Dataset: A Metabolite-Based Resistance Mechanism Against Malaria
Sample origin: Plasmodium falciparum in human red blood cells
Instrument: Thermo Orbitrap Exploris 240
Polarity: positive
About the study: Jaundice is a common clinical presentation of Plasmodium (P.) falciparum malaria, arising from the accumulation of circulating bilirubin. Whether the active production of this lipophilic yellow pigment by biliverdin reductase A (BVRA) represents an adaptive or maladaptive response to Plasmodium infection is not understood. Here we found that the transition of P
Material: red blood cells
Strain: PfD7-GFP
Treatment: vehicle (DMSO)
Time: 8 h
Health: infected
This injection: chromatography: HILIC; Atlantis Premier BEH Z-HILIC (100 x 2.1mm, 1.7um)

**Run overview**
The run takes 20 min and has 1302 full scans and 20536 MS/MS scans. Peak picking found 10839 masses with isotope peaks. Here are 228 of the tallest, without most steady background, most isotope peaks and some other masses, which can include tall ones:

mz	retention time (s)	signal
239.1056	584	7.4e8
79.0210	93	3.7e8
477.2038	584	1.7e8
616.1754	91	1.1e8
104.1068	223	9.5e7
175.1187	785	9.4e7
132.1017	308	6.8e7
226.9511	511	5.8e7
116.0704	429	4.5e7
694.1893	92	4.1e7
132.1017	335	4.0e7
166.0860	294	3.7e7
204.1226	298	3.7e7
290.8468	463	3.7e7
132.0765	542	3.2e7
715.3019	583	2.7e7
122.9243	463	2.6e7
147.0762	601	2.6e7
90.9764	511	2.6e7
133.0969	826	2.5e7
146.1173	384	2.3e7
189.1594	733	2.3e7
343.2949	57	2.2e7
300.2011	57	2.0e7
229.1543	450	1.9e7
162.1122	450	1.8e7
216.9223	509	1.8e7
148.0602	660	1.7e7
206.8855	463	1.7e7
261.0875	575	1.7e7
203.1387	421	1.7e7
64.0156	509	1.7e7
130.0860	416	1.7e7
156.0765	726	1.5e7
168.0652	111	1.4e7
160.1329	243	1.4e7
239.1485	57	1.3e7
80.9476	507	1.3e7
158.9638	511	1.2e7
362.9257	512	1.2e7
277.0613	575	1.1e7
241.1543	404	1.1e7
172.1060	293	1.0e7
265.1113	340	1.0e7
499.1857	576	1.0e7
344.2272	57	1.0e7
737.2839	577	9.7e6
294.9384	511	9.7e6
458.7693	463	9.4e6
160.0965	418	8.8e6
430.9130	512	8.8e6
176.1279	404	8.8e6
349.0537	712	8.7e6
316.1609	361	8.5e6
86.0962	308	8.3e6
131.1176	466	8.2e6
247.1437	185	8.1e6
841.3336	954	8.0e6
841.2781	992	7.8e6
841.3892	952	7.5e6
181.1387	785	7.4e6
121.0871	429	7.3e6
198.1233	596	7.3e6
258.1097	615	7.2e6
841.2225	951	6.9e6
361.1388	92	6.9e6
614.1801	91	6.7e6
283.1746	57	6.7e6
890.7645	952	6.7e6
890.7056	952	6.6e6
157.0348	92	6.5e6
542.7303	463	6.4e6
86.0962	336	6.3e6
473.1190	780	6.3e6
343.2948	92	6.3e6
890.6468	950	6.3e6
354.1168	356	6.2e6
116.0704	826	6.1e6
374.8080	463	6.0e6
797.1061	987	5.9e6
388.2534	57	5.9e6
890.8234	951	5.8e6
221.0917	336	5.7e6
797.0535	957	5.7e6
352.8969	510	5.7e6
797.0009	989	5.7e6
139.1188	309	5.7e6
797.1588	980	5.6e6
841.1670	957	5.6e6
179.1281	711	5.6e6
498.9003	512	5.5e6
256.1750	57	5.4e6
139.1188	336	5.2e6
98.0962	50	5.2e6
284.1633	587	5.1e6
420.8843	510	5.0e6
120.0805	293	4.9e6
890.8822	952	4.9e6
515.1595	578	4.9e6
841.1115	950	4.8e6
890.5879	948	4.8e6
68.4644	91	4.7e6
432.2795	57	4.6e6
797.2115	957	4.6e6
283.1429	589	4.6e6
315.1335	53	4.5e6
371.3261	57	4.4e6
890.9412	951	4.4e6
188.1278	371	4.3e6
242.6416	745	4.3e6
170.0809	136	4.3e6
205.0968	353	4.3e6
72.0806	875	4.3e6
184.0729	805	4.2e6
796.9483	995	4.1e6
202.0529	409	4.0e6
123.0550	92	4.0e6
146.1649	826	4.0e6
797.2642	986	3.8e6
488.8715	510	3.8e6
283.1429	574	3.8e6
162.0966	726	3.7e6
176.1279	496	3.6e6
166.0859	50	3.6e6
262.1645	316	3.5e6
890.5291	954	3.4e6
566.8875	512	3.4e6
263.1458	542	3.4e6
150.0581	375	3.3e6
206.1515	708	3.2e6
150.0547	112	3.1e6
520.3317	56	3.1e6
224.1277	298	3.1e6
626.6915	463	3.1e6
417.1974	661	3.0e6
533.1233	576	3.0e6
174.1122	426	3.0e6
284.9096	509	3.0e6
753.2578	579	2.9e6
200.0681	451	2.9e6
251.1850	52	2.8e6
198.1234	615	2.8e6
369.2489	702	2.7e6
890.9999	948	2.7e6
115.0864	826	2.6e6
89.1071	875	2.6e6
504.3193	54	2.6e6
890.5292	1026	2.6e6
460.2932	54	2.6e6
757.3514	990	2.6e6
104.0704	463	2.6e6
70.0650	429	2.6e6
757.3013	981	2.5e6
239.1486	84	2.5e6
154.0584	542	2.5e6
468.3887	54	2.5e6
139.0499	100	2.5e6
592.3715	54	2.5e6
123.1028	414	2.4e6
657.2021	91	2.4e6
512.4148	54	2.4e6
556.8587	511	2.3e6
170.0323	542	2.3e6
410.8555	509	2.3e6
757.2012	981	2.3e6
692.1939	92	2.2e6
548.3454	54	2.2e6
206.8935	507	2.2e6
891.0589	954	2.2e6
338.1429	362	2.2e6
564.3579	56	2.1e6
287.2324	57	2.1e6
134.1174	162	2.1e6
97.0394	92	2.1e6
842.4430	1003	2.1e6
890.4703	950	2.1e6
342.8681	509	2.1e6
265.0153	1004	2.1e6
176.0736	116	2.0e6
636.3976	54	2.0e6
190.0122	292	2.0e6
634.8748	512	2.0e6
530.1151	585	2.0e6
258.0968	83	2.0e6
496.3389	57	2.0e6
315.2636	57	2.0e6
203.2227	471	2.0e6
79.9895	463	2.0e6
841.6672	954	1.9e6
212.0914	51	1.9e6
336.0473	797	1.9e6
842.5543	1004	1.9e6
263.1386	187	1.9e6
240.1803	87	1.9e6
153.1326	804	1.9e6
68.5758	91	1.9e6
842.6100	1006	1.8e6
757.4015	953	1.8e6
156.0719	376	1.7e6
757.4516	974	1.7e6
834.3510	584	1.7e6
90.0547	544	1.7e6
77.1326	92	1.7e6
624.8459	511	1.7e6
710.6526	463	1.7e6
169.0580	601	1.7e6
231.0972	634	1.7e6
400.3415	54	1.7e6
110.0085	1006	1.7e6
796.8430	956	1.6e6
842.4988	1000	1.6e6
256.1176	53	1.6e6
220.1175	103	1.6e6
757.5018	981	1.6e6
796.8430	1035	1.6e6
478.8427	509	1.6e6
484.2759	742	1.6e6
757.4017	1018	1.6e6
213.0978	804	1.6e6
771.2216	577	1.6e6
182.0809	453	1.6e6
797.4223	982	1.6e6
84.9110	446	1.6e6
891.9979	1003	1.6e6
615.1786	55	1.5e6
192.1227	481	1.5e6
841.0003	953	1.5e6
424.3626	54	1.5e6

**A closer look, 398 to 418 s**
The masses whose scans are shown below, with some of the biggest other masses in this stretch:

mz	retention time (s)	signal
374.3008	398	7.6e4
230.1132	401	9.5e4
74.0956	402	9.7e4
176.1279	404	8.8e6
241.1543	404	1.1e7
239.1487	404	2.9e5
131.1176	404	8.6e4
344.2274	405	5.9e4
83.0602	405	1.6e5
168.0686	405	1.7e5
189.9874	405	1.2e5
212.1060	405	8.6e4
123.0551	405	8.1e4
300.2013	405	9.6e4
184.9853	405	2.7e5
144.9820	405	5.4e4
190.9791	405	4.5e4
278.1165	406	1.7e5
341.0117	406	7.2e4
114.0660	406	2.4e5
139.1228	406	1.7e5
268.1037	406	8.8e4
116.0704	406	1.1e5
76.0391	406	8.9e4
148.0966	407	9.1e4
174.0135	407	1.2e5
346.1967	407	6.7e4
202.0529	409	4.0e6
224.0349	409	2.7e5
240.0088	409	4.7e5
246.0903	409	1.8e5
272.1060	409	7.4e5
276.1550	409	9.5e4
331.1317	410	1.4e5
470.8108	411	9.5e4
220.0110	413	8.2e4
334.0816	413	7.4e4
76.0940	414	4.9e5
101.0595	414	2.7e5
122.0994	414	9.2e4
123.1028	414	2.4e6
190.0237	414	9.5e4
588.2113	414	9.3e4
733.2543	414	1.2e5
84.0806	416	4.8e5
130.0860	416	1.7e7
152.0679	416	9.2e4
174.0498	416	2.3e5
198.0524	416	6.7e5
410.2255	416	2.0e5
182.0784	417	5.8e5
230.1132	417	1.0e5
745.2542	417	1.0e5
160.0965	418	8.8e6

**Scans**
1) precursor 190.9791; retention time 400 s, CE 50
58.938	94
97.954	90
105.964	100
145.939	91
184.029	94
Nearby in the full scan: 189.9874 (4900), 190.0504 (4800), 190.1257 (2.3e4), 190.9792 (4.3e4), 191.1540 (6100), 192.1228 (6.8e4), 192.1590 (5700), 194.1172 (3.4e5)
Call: Likely inorganic or metal-containing ion.

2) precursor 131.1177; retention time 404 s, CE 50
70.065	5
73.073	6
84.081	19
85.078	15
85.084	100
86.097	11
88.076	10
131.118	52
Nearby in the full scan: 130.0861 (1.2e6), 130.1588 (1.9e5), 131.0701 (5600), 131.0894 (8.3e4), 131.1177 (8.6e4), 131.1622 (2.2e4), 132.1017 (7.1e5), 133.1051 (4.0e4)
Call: Ion C6H15N2O+, likely [M+H]+ of C6H14N2O; structure open. The spectrum may be mixed.

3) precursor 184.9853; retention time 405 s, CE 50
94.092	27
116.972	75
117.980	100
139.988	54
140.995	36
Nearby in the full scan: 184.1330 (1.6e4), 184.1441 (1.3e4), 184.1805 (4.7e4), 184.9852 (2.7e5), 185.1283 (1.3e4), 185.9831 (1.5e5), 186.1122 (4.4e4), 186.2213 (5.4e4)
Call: Likely inorganic or metal-containing ion.

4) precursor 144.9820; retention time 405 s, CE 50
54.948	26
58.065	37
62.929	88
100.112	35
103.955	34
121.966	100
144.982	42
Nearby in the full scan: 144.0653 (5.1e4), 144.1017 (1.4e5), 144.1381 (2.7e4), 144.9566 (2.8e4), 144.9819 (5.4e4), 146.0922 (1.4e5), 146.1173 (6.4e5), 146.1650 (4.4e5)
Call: Likely inorganic or metal-containing ion. This scan alone may not settle the call. The spectrum may be mixed.

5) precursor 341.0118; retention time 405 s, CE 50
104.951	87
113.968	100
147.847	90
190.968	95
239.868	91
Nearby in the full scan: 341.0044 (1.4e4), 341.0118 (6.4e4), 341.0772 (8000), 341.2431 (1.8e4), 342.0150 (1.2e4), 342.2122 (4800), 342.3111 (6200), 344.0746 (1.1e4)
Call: Likely inorganic or metal-containing ion.

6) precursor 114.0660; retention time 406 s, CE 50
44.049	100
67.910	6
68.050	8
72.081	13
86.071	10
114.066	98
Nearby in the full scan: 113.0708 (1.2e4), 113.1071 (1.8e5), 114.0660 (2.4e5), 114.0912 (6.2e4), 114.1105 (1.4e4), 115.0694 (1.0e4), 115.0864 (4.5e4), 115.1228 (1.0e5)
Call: [M+H]+ of C4H7N3O, probably Creatinine, CN1CC(=O)NC1=N.
Assigned peaks: 114.066 precursor; 86.071 C3H8N3+ (loss of CO); 44.049 C2H6N+ (loss of C2H2N2O)
Possible structures for C4H7N3O [M+H]+ (probability): Creatinine, CN1CC(=O)NC1=N: 0.86; not listed: 0.14

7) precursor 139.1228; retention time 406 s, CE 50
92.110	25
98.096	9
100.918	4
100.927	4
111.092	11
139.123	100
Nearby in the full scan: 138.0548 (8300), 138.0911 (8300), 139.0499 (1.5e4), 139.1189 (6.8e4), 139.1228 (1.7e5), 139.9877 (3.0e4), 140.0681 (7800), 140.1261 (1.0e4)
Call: Tentative composition C8H15N2+.

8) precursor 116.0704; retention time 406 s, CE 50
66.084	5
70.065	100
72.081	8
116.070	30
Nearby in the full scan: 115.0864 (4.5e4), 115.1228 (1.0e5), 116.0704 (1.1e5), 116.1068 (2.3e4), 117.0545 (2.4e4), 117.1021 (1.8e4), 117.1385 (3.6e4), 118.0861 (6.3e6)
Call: Ion C5H10NO2+, likely [M+H]+ of C5H9NO2; structure open. Likely class: Carboxylic acids and derivatives.
Assigned peaks: 116.070 precursor; 72.081 C4H10N+ (loss of CO2); 70.065 C4H8N+ (loss of CH2O2)
Possible structures for C5H9NO2 [M+H]+ (probability): Proline, O=C(O)C1CCCN1: 0.36; Allylglycine, C=CCC(N)C(=O)O: 0.03; not listed: 0.61

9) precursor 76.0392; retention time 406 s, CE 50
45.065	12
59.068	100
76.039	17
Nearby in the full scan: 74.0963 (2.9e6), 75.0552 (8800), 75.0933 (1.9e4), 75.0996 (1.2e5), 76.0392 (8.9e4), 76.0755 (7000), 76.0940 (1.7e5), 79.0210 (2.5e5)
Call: Tentative composition C2H6NO2+. This scan alone may not settle the call. The spectrum may be mixed.

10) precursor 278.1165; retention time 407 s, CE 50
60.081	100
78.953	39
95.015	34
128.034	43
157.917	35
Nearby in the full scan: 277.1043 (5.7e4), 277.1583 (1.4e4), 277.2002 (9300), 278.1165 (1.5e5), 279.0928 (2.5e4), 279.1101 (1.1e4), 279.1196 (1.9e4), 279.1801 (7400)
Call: Tentative composition C10H20N3O4S+. This scan alone may not settle the call.
Assigned peaks: 128.034 C5H6NO3+ (loss of C5H14N2OS); 95.015 C2H7O2S+ (loss of C8H13N3O2); 60.081 C3H10N+

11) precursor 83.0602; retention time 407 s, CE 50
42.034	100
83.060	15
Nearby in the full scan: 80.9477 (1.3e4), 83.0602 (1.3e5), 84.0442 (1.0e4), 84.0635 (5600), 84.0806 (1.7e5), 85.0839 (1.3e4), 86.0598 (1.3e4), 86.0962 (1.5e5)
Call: Ion formula C4H7N2+; adduct and structure open. This scan alone may not settle the call.
Assigned peaks: 83.060 precursor; 42.034 C2H4N+ (loss of C2H3N)

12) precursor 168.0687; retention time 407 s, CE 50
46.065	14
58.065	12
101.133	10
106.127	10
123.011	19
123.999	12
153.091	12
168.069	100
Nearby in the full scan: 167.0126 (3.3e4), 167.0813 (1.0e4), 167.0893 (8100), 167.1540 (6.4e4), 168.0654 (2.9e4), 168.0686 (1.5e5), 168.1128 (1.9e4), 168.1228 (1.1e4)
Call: [M+H]+ of C5H13NO3S, probably 3-(dimethylamino)propane-1-sulfonic acid, CN(C)CCCS(=O)(=O)O.
Assigned peaks: 168.069 precursor; 123.011 C3H7O3S+ (loss of C2H7N); 58.065 C3H8N+ dimethyliminium; 46.065 C2H8N+ (loss of C3H6O3S)
Possible structures for C5H13NO3S [M+H]+ (probability): 3-(dimethylamino)propane-1-sulfonic acid, CN(C)CCCS(=O)(=O)O: 0.73; not listed: 0.27

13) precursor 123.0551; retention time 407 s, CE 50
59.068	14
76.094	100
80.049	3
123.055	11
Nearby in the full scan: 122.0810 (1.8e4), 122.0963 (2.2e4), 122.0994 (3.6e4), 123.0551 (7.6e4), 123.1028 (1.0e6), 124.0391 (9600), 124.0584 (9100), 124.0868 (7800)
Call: Tentative composition C6H7N2O+. Much of the strong signal is not assigned to this ion. The spectrum may be mixed.

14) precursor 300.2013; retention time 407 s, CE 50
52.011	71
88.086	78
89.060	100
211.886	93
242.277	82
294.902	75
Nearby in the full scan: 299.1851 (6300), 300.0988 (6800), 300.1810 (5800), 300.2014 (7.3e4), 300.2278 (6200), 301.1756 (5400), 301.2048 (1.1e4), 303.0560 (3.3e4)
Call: Tentative composition C12H30NO7+. Another ion of the same compound would help confirm this. Much of the strong signal is not assigned to this ion.

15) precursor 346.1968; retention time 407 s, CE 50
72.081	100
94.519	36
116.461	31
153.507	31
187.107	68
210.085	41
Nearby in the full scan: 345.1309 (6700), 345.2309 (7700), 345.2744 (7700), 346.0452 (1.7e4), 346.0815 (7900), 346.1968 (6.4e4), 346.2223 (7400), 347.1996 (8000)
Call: Tentative composition C15H28N3O6+.
Assigned peaks: 187.107 C8H15N2O3+ (loss of C7H13NO3); 72.081 C4H10N+
Possible structures for C15H27N3O6 [M+H]+ (probability): Val-Asp-Leu, CC(C)CC(NC(=O)C(CC(=O)O)NC(=O)C(N)C(C)C)C(=O)O: 0.05; Val-Asp-Ile, CCC(C)C(NC(=O)C(CC(=O)O)NC(=O)C(N)C(C)C)C(=O)O: 0.04; COC(=O)C(NC(=O)C(CC(=O)O)NC(=O)C(N)C(C)C)C(C)C (in silico): 0.03; not listed: 0.88

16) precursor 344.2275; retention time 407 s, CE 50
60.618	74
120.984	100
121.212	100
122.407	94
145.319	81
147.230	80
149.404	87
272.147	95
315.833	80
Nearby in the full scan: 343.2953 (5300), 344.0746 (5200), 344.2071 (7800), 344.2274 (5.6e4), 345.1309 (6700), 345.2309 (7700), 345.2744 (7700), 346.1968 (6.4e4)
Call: Tentative composition C14H34NO8+. This scan alone may not settle the call. Much of the strong signal is not assigned to this ion.

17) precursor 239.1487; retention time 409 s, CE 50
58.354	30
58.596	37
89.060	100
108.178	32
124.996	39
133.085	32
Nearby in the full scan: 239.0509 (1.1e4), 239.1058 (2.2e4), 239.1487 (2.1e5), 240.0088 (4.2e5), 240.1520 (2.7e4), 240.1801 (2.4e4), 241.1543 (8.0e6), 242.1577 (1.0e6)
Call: Tentatively pentaethylene glycol, OCCOCCOCCOCCOCCO (C10H22O6, [M+H]+). Much of the strong signal is not assigned to this ion.

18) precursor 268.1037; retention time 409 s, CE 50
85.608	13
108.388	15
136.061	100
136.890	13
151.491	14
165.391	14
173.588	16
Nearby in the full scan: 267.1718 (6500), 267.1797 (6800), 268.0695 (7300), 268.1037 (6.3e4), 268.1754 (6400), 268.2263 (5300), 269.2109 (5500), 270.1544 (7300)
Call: Ion formula C10H14N5O4+; adduct and structure open. This scan alone may not settle the call.
Assigned peaks: 136.061 C5H6N5+ (loss of C5H8O4)
Possible structures for C10H13N5O4 [M+H]+ (probability): 2-(hydroxymethyl)-5-(2-imino-1H-purin-9-yl)oxolane-3,4-diol, N=c1nc2c(c[nH]1)ncn2C1OC(CO)C(O)C1O: 0.19; Adenosine, Nc1ncnc2c1ncn2C1OC(CO)C(O)C1O: 0.05; 2-(6-aminopurin-9-yl)oxane-3,4,5-triol, Nc1ncnc2c1ncn2C1OCC(O)C(O)C1O: 0.04; not listed: 0.72

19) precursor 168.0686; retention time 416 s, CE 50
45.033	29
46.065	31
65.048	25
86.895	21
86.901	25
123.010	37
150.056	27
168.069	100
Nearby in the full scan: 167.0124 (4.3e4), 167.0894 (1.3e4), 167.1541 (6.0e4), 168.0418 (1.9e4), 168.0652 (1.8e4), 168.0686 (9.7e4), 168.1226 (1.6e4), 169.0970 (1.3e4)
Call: Ion formula C5H14NO3S+; adduct and structure open. This scan alone may not settle the call.

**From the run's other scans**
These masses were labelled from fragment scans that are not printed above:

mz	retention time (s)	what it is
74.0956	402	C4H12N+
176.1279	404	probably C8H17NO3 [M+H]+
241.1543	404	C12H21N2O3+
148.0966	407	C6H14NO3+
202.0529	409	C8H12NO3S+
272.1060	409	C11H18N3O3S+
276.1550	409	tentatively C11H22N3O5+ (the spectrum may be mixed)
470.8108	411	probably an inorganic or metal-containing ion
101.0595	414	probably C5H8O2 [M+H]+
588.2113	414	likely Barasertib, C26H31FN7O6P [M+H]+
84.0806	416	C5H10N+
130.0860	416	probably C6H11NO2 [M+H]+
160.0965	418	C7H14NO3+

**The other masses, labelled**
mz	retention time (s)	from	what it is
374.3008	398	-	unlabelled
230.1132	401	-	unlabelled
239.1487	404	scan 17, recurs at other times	tentatively pentaethylene glycol, C10H22O6 [M+H]+ (the spectrum may be mixed), usually a lab contaminant (perhaps background, or a peak's tail)
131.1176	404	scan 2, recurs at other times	probably C6H14N2O [M+H]+ (the spectrum may be mixed) (perhaps background, or a peak's tail)
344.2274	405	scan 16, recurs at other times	tentatively C14H34NO8+ (the spectrum may be mixed) (perhaps background, or a peak's tail)
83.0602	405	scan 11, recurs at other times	probably C4H7N2+ (perhaps background, or a peak's tail)
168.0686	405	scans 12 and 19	likely 3-(dimethylamino)propane-1-sulfonic acid, C5H13NO3S [M+H]+, usually a lab contaminant
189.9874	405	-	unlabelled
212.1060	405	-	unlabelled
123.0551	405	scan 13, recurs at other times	tentatively C6H7N2O+ (the spectrum may be mixed) (perhaps background, or a peak's tail)
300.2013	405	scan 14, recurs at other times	tentatively C12H30NO7+ (the spectrum may be mixed) (perhaps background, or a peak's tail)
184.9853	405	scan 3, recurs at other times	probably an inorganic or metal-containing ion (perhaps background, or a peak's tail)
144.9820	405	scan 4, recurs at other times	probably an inorganic or metal-containing ion (perhaps background, or a peak's tail)
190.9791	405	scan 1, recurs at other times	probably an inorganic or metal-containing ion (perhaps background, or a peak's tail)
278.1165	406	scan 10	tentatively C10H20N3O4S+
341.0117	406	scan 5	probably an inorganic or metal-containing ion
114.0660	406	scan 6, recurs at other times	likely Creatinine, C4H7N3O [M+H]+ (perhaps background, or a peak's tail)
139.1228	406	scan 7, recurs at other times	tentatively C8H15N2+ (perhaps background, or a peak's tail)
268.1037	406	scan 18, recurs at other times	probably C10H14N5O4+ (perhaps background, or a peak's tail)
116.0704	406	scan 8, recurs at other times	probably C5H9NO2 [M+H]+ (perhaps background, or a peak's tail)
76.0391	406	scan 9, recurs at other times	tentatively C2H6NO2+ (the spectrum may be mixed) (perhaps background, or a peak's tail)
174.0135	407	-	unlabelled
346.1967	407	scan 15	tentatively C15H28N3O6+
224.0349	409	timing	probably [M+Na]+ of the molecule that gives 202.0529 (C8H11NO3S)
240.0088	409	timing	probably [M+K]+ of the molecule that gives 202.0529 (C8H11NO3S)
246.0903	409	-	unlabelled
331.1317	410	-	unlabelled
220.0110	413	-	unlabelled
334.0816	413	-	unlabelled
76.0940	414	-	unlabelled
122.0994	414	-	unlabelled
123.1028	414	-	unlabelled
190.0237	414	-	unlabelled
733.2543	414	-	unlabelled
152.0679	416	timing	probably [M+Na]+ of the molecule that gives 130.0860 (C6H11NO2)
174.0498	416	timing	probably [M+2Na-H]+ of the molecule that gives 130.0860 (C6H11NO2)
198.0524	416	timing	probably [M+K]+ of the molecule that gives 160.0965 (C7H13NO3)
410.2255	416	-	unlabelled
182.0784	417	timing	probably [M+Na]+ of the molecule that gives 160.0965 (C7H13NO3)
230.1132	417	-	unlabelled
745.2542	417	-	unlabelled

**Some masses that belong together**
- At 409 s, 3 masses probably come from one molecule, C8H11NO3S: 202.0529 [M+H]+, 224.0349 [M+Na]+ and 240.0088 [M+K]+.
- At 416 s, 3 masses probably come from one molecule, C6H11NO2: 130.0860 [M+H]+, 152.0679 [M+Na]+ and 174.0498 [M+2Na-H]+.
- At 418 s, 3 masses probably come from one molecule, C7H13NO3: 160.0965 [M+H]+, 182.0784 [M+Na]+ and 198.0524 [M+K]+.